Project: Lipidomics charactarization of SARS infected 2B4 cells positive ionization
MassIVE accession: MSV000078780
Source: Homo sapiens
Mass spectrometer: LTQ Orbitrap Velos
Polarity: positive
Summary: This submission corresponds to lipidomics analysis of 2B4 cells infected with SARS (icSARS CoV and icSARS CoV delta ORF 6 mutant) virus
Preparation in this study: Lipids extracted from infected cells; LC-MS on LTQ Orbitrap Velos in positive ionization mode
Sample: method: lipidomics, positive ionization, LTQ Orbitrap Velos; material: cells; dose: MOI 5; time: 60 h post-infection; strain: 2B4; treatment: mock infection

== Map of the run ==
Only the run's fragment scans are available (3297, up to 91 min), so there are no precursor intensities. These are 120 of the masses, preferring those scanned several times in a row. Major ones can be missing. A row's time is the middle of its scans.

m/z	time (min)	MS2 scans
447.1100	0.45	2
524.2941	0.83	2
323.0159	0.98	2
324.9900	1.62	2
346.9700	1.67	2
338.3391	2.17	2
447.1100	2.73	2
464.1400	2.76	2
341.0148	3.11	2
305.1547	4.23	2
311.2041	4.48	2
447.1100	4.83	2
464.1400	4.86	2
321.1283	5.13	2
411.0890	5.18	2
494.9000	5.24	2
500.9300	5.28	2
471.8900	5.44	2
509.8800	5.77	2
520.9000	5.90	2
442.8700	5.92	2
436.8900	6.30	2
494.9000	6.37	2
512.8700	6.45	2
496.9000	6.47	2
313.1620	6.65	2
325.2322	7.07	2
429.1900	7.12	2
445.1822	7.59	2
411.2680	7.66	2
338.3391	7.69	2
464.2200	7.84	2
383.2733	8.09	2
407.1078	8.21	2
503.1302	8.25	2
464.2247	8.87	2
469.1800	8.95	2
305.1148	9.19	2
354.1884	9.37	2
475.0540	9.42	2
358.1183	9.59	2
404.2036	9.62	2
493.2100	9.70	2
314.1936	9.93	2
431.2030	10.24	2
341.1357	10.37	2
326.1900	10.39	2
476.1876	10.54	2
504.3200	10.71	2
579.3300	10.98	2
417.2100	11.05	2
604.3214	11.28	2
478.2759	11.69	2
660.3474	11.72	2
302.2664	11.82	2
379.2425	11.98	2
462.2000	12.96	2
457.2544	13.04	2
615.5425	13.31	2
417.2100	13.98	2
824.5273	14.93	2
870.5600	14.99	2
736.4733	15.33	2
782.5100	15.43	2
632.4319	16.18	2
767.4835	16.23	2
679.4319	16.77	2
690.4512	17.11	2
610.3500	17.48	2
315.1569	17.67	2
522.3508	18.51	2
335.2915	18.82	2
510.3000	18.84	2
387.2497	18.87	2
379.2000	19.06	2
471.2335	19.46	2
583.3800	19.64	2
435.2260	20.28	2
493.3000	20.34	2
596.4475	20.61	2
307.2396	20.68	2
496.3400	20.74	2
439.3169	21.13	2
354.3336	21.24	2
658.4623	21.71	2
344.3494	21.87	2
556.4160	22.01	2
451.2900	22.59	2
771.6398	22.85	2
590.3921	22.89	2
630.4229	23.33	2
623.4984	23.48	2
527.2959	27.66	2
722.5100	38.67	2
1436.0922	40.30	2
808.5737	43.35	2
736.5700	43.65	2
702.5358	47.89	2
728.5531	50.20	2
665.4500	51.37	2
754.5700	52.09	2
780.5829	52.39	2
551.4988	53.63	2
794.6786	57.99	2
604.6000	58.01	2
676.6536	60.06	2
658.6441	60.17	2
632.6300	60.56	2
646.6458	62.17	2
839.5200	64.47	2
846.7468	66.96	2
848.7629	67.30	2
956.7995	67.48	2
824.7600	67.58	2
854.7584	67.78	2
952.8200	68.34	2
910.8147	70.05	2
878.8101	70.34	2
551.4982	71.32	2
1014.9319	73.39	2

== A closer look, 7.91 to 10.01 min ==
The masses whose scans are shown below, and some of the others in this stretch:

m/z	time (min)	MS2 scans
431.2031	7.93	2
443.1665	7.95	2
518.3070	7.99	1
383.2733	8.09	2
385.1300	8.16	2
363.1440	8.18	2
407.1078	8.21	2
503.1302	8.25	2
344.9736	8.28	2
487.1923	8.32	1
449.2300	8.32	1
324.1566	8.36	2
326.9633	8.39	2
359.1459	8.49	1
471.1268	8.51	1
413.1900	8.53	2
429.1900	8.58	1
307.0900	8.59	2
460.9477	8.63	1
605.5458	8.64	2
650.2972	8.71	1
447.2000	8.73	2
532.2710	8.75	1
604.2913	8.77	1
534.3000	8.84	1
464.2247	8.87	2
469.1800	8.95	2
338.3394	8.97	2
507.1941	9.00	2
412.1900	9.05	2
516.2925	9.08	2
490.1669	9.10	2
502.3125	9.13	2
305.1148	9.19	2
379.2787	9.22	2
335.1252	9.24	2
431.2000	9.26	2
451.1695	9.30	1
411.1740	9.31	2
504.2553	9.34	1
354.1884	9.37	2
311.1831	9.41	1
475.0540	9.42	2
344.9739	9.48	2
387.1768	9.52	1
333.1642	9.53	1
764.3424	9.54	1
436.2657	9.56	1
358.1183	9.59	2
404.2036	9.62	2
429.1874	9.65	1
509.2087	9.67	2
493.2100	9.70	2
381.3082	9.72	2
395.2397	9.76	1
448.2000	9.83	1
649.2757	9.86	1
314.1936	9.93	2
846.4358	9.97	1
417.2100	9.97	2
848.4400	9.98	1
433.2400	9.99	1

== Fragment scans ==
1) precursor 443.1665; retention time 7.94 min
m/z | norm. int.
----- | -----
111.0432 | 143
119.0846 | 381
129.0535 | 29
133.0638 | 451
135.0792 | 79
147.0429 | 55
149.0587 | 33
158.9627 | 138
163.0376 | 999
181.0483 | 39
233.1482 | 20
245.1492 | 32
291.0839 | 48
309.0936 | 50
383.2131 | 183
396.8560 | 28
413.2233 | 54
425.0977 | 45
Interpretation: Ranked ion formulas (unconfirmed): C24H27O8+, score 0.81. The first would be C24H26O8 as [M+H]+. Assuming C24H27O8+: fragment formulas: 309.0936 C15H17O7+, 291.0839 C15H15O6+, 163.0376 C9H7O3+, 147.0429 C9H7O2+, 135.0792 C9H11O+, 133.0638 C9H9O+, 119.0846 C9H11+, 111.0432 C6H7O2+. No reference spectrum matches.

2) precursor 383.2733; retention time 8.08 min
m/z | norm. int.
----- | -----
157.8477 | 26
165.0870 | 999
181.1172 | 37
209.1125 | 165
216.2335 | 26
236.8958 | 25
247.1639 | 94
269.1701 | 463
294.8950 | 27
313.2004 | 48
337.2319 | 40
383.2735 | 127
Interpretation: Formula: undetermined. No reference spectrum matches.

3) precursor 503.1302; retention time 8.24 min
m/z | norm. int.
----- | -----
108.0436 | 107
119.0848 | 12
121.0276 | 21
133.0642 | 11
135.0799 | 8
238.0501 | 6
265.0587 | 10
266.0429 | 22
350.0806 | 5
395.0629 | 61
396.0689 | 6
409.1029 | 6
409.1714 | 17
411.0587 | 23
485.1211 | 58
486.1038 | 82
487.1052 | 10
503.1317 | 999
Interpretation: Ion formula probably C29H19N4O5+. A better scan would help confirm this.
Peak formulas, by exact mass: 108.0436 C6H6NO+; 121.0276 C7H5O2+; 133.0642 C9H9O+; 265.0587 C15H9N2O3+; 266.0429 C15H8NO4+; 485.1211 C29H17N4O4+ (H2O lost); 486.1038 C29H16N3O5+ (NH3 lost); 503.1317 precursor
Chance of each structure for C29H18N4O5 [M+H]+: Cc1cccc(N2C(=O)c3ccc(C(=O)c4ccc5c(c4)C(=O)N(c4cccc(C)n4)C5=O)cc3C2=O)n1: 0.12; O=C(c1ccc2c(c1)C(=O)N(Cc1cccnc1)C2=O)c1ccc2c(c1)C(=O)N(Cc1cccnc1)C2=O: 0.07; something else: 0.81

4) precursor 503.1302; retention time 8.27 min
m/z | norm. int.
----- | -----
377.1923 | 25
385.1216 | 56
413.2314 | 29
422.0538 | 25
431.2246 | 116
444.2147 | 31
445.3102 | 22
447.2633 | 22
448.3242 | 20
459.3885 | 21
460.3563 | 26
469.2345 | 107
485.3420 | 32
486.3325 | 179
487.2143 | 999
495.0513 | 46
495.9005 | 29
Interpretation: Ion formula probably C29H19N4O5+. A better scan would help confirm this. Much of the strong signal is not assigned to this ion.

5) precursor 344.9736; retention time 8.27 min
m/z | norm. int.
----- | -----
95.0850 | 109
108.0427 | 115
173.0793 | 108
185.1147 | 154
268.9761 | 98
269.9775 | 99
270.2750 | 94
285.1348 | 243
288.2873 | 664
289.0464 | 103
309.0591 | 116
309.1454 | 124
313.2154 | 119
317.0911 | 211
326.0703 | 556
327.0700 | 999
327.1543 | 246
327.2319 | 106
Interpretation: By mass alone: 95.0850 C7H11+. Formula: undetermined. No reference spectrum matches.

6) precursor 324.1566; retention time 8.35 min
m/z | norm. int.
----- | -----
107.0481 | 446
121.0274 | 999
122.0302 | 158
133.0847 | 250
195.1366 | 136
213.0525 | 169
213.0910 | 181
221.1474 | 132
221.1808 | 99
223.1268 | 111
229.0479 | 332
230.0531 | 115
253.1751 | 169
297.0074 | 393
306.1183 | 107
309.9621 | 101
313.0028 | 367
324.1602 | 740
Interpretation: Ion formula probably C20H22NO3+. A better scan would help confirm this.

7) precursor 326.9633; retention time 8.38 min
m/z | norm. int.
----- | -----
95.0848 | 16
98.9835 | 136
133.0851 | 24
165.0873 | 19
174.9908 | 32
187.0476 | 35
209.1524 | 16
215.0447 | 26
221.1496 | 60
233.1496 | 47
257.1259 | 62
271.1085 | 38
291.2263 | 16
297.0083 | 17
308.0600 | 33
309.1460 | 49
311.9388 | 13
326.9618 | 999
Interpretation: By mass alone: 95.0848 C7H11+. Formula: undetermined. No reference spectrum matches.

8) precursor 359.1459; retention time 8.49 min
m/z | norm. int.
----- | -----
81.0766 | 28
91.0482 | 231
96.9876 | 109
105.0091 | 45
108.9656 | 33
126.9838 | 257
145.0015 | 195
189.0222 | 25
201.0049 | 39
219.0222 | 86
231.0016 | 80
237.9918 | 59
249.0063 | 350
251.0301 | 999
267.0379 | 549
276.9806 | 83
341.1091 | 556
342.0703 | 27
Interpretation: Ion formula C20H23O6+; adduct and structure open. A better scan would help confirm this. Much of the strong signal is not assigned to this ion.

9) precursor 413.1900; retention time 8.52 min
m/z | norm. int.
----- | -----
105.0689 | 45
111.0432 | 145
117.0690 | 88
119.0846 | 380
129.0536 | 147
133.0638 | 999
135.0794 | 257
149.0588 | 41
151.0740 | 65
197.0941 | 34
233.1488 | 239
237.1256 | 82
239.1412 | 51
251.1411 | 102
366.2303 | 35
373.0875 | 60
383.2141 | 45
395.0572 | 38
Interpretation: By mass alone: 135.0794 C9H11O+, 129.0536 C6H9O3+, 119.0846 C9H11+, 117.0690 C9H9+, 111.0432 C6H7O2+. Ranked ion formulas (unconfirmed): C22H30NaO6+, score 0.18. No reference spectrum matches.

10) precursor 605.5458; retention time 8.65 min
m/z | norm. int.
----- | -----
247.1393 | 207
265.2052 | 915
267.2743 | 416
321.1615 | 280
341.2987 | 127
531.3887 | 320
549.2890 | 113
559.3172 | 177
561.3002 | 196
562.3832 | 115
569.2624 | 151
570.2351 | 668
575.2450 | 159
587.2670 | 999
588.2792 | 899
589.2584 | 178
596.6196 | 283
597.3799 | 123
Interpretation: Ion formula C39H73O4+; adduct and structure open. A better scan would help confirm this. Much of the strong signal is not assigned to this ion.

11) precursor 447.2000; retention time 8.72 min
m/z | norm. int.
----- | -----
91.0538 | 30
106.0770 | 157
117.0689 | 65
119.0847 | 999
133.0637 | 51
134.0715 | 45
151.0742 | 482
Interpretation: Likely formula C24H30O8 ([M+H]+, ion C24H31O8+).
Peak formulas, by exact mass: 106.0770 C8H10+•; 117.0689 C9H9+; 119.0847 C9H11+; 133.0637 C9H9O+; 151.0742 C9H11O2+
Chance of each structure for C24H30O8 [M+H]+: COc1ccc(C2OC3COC(c4ccc(C)c(C)c4)OC3C(C(O)CO)O2)cc1OC: 0.12; COc1ccc(C2OCC3OC(c4ccc(C)c(C)c4)OC(C(O)CO)C3O2)cc1OC: 0.09; something else: 0.79

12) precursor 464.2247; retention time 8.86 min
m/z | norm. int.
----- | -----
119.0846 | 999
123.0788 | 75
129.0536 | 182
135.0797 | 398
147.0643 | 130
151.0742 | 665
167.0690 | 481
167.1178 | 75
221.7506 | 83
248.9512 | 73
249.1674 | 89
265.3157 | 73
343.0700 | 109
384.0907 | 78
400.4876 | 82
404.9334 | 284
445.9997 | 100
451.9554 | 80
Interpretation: Ion formula probably C24H34NO8+.
Peak formulas, by exact mass: 119.0846 C9H11+; 123.0788 C8H11O+; 129.0536 C6H9O3+; 135.0797 C9H11O+; 147.0643 C6H11O4+; 151.0742 C9H11O2+; 167.0690 C9H11O3+; 249.1674 C12H25O5+

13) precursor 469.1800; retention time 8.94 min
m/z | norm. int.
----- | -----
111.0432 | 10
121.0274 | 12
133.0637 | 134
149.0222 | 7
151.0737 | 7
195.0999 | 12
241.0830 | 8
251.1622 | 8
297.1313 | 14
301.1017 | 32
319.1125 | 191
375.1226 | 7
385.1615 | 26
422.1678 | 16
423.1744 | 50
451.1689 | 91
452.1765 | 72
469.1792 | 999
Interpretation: Ion formula probably C24H30NaO8+. A better scan would help confirm this.
Peak formulas, by exact mass: 111.0432 C6H7O2+; 121.0274 C7H5O2+; 133.0637 C9H9O+; 195.0999 C11H15O3+; 251.1622 C15H23O3+; 297.1313 C15H21O6+; 301.1017 C15H18NaO5+; 319.1125 C15H20NaO6+; 385.1615 C22H25O6+ (C2H5NaO2 lost); 423.1744 C23H28NaO6+ (CH2O2 lost); 451.1689 C24H28NaO7+ (H2O lost); 452.1765 C24H29NaO7+•; 469.1792 precursor

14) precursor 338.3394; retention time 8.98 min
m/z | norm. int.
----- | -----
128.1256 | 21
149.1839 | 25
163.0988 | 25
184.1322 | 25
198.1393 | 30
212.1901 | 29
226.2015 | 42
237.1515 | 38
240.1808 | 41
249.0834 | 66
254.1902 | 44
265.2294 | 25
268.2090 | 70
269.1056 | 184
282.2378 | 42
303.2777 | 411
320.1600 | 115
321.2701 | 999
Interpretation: Ion formula C22H44NO+; adduct and structure open. A better scan would help confirm this. Much of the strong signal is not assigned to this ion.

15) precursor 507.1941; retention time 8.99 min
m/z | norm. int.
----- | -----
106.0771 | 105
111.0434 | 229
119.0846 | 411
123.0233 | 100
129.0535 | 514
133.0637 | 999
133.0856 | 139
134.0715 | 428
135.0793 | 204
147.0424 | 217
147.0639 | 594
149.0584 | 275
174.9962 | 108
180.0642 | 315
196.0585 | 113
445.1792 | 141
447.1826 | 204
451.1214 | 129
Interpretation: By mass alone: 135.0793 C9H11O+, 129.0535 C6H9O3+, 119.0846 C9H11+, 111.0434 C6H7O2+. Formula: undetermined. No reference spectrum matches.

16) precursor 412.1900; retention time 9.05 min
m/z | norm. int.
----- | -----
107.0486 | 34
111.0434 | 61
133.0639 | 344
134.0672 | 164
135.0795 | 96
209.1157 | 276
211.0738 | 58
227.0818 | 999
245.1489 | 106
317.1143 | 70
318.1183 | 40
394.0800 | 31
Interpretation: By mass alone: 135.0795 C9H11O+, 111.0434 C6H7O2+. Formula: undetermined. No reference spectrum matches.

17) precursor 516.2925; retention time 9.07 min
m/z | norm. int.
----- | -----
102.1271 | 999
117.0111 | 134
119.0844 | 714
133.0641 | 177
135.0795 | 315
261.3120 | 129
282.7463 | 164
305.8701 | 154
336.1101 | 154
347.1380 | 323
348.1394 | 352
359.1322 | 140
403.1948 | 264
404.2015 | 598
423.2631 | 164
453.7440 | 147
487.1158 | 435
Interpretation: By mass alone: 135.0795 C9H11O+, 119.0844 C9H11+, 102.1271 C6H16N+. Formula: undetermined. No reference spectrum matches.

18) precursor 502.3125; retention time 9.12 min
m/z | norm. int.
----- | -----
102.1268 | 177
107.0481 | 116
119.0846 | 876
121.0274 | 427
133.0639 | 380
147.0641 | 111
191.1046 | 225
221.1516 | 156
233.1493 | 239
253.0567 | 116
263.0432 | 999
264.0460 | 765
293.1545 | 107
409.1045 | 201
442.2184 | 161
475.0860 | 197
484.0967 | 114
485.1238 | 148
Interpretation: By mass alone: 147.0641 C6H11O4+, 119.0846 C9H11+, 107.0481 C7H7O+, 102.1268 C6H16N+. Formula: undetermined. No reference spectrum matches.

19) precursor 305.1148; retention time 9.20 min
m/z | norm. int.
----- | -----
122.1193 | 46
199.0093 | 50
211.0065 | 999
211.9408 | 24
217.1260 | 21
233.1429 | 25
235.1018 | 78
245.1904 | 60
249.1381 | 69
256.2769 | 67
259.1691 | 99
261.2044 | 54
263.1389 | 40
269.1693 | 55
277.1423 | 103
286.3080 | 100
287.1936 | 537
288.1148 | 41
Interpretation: Ion formula C20H17O3+; adduct and structure open. A better scan would help confirm this. Much of the strong signal is not assigned to this ion.

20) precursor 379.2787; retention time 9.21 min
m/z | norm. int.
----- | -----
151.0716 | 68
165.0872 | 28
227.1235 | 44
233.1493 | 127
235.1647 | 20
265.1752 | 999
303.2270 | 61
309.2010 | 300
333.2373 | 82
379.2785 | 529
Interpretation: Ranked ion formulas (unconfirmed): C21H40NaO4+, score 0.10. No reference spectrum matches.

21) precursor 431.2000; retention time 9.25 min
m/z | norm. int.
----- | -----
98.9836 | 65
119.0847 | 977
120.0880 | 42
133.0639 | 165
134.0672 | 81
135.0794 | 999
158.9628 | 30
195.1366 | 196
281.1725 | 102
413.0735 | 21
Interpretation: By mass alone: 135.0794 C9H11O+, 119.0847 C9H11+. Formula: undetermined. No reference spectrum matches.

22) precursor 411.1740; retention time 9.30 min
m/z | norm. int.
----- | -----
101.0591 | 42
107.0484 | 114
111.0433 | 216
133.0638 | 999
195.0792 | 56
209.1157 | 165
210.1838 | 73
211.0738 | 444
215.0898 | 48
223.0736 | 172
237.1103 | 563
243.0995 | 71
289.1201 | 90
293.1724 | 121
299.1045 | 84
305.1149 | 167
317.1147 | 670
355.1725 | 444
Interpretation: By mass alone: 111.0433 C6H7O2+, 107.0484 C7H7O+. Formula: undetermined. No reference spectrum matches.

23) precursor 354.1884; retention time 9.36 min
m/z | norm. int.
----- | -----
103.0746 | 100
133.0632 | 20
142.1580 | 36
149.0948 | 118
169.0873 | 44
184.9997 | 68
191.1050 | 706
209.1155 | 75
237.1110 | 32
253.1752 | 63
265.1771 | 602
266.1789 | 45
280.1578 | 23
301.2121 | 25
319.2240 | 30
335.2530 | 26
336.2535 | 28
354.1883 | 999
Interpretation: Ranked ion formulas (unconfirmed): C18H28NO6+, score 0.71. Assuming C18H28NO6+: fragments: 265.1771 C16H25O3+, 237.1110 C13H17O4+, 209.1155 C12H17O3+, 191.1050 C12H15O2+, 149.0948 C10H13O+, 103.0746 C5H11O2+. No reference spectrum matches.

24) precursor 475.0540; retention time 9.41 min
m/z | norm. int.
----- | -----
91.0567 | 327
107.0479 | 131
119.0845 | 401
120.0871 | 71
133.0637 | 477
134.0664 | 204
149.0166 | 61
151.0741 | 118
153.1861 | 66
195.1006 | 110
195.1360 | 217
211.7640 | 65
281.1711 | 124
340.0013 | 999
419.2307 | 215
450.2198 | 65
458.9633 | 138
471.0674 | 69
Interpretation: By mass alone: 119.0845 C9H11+, 107.0479 C7H7O+. Formula: undetermined. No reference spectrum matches.

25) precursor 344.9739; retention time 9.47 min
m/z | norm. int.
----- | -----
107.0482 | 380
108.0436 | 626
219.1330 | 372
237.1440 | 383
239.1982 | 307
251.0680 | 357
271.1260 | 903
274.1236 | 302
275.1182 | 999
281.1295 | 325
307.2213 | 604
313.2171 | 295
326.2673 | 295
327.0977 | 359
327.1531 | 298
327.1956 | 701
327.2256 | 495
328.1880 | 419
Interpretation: By mass alone: 108.0436 C6H6NO+, 107.0482 C7H7O+. Formula: undetermined. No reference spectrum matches.

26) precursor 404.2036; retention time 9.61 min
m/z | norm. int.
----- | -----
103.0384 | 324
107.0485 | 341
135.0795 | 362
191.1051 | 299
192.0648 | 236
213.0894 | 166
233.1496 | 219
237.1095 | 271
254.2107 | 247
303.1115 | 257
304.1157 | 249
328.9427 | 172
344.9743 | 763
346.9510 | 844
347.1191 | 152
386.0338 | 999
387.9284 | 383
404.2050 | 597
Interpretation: Ion formula probably C22H30NO6+.

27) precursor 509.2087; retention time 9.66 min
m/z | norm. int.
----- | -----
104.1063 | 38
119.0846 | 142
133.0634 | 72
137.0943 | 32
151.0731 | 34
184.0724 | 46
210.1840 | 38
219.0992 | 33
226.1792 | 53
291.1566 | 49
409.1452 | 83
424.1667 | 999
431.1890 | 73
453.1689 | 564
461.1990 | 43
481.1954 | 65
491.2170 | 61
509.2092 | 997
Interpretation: By mass alone: 133.0634 C9H9O+, 119.0846 C9H11+. Formula: undetermined. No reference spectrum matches.

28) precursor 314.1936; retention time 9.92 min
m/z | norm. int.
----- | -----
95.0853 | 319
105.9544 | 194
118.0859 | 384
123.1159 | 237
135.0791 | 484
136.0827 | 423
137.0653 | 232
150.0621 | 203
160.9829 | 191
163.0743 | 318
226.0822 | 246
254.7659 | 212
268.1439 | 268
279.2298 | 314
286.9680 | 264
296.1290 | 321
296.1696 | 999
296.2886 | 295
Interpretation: By mass alone: 135.0791 C9H11O+, 123.1159 C9H15+, 118.0859 C5H12NO2+, 95.0853 C7H11+. Formula: undetermined. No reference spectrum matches.

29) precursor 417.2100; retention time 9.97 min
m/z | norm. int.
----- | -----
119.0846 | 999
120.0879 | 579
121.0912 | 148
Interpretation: By mass alone: 119.0846 C9H11+. Ranked ion formulas (unconfirmed): C21H29N4O5+, score 0.17. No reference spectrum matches.

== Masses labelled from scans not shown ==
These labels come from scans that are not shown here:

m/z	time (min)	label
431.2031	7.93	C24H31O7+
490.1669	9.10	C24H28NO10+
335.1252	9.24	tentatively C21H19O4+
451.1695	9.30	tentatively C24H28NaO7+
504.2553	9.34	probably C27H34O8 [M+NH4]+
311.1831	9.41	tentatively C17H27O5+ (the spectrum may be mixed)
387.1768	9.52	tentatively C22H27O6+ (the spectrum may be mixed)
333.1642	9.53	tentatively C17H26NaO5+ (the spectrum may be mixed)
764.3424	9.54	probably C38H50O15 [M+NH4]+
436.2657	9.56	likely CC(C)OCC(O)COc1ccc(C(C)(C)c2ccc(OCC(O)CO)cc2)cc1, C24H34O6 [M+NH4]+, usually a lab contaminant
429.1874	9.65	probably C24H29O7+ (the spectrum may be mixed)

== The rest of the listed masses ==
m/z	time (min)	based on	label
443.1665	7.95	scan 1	unlabelled
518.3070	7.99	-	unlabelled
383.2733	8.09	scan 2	unlabelled
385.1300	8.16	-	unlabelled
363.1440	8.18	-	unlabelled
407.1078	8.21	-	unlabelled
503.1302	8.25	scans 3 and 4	tentatively C29H19N4O5+
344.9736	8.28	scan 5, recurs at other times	unlabelled (perhaps background, or a peak's tail)
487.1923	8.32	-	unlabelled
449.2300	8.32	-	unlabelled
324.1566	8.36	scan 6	tentatively C20H22NO3+
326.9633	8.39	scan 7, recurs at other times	unlabelled (perhaps background, or a peak's tail)
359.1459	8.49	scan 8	probably C20H23O6+ (the spectrum may be mixed)
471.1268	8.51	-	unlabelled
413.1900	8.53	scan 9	unlabelled
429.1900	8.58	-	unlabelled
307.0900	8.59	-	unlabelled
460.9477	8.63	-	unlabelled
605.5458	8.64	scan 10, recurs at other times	probably C39H73O4+ (the spectrum may be mixed) (perhaps background, or a peak's tail)
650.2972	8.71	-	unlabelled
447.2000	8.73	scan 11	probably C24H30O8 [M+H]+
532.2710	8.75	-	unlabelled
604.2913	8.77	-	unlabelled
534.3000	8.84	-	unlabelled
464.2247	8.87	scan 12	tentatively C24H34NO8+
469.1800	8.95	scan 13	tentatively C24H30NaO8+
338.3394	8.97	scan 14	probably C22H44NO+ (the spectrum may be mixed)
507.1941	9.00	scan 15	unlabelled
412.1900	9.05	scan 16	unlabelled
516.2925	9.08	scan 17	unlabelled
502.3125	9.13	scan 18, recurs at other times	unlabelled (perhaps background, or a peak's tail)
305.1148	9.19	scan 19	probably C20H17O3+ (the spectrum may be mixed)
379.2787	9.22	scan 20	unlabelled
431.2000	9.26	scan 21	unlabelled
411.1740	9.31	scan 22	unlabelled
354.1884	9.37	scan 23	unlabelled
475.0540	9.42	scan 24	unlabelled
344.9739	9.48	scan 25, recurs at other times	unlabelled (perhaps background, or a peak's tail)
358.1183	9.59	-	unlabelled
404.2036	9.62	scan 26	tentatively C22H30NO6+
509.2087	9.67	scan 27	unlabelled
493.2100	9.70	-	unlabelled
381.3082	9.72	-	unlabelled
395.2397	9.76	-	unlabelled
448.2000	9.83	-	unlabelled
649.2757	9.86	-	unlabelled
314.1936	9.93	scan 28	unlabelled
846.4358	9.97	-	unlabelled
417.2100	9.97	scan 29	unlabelled
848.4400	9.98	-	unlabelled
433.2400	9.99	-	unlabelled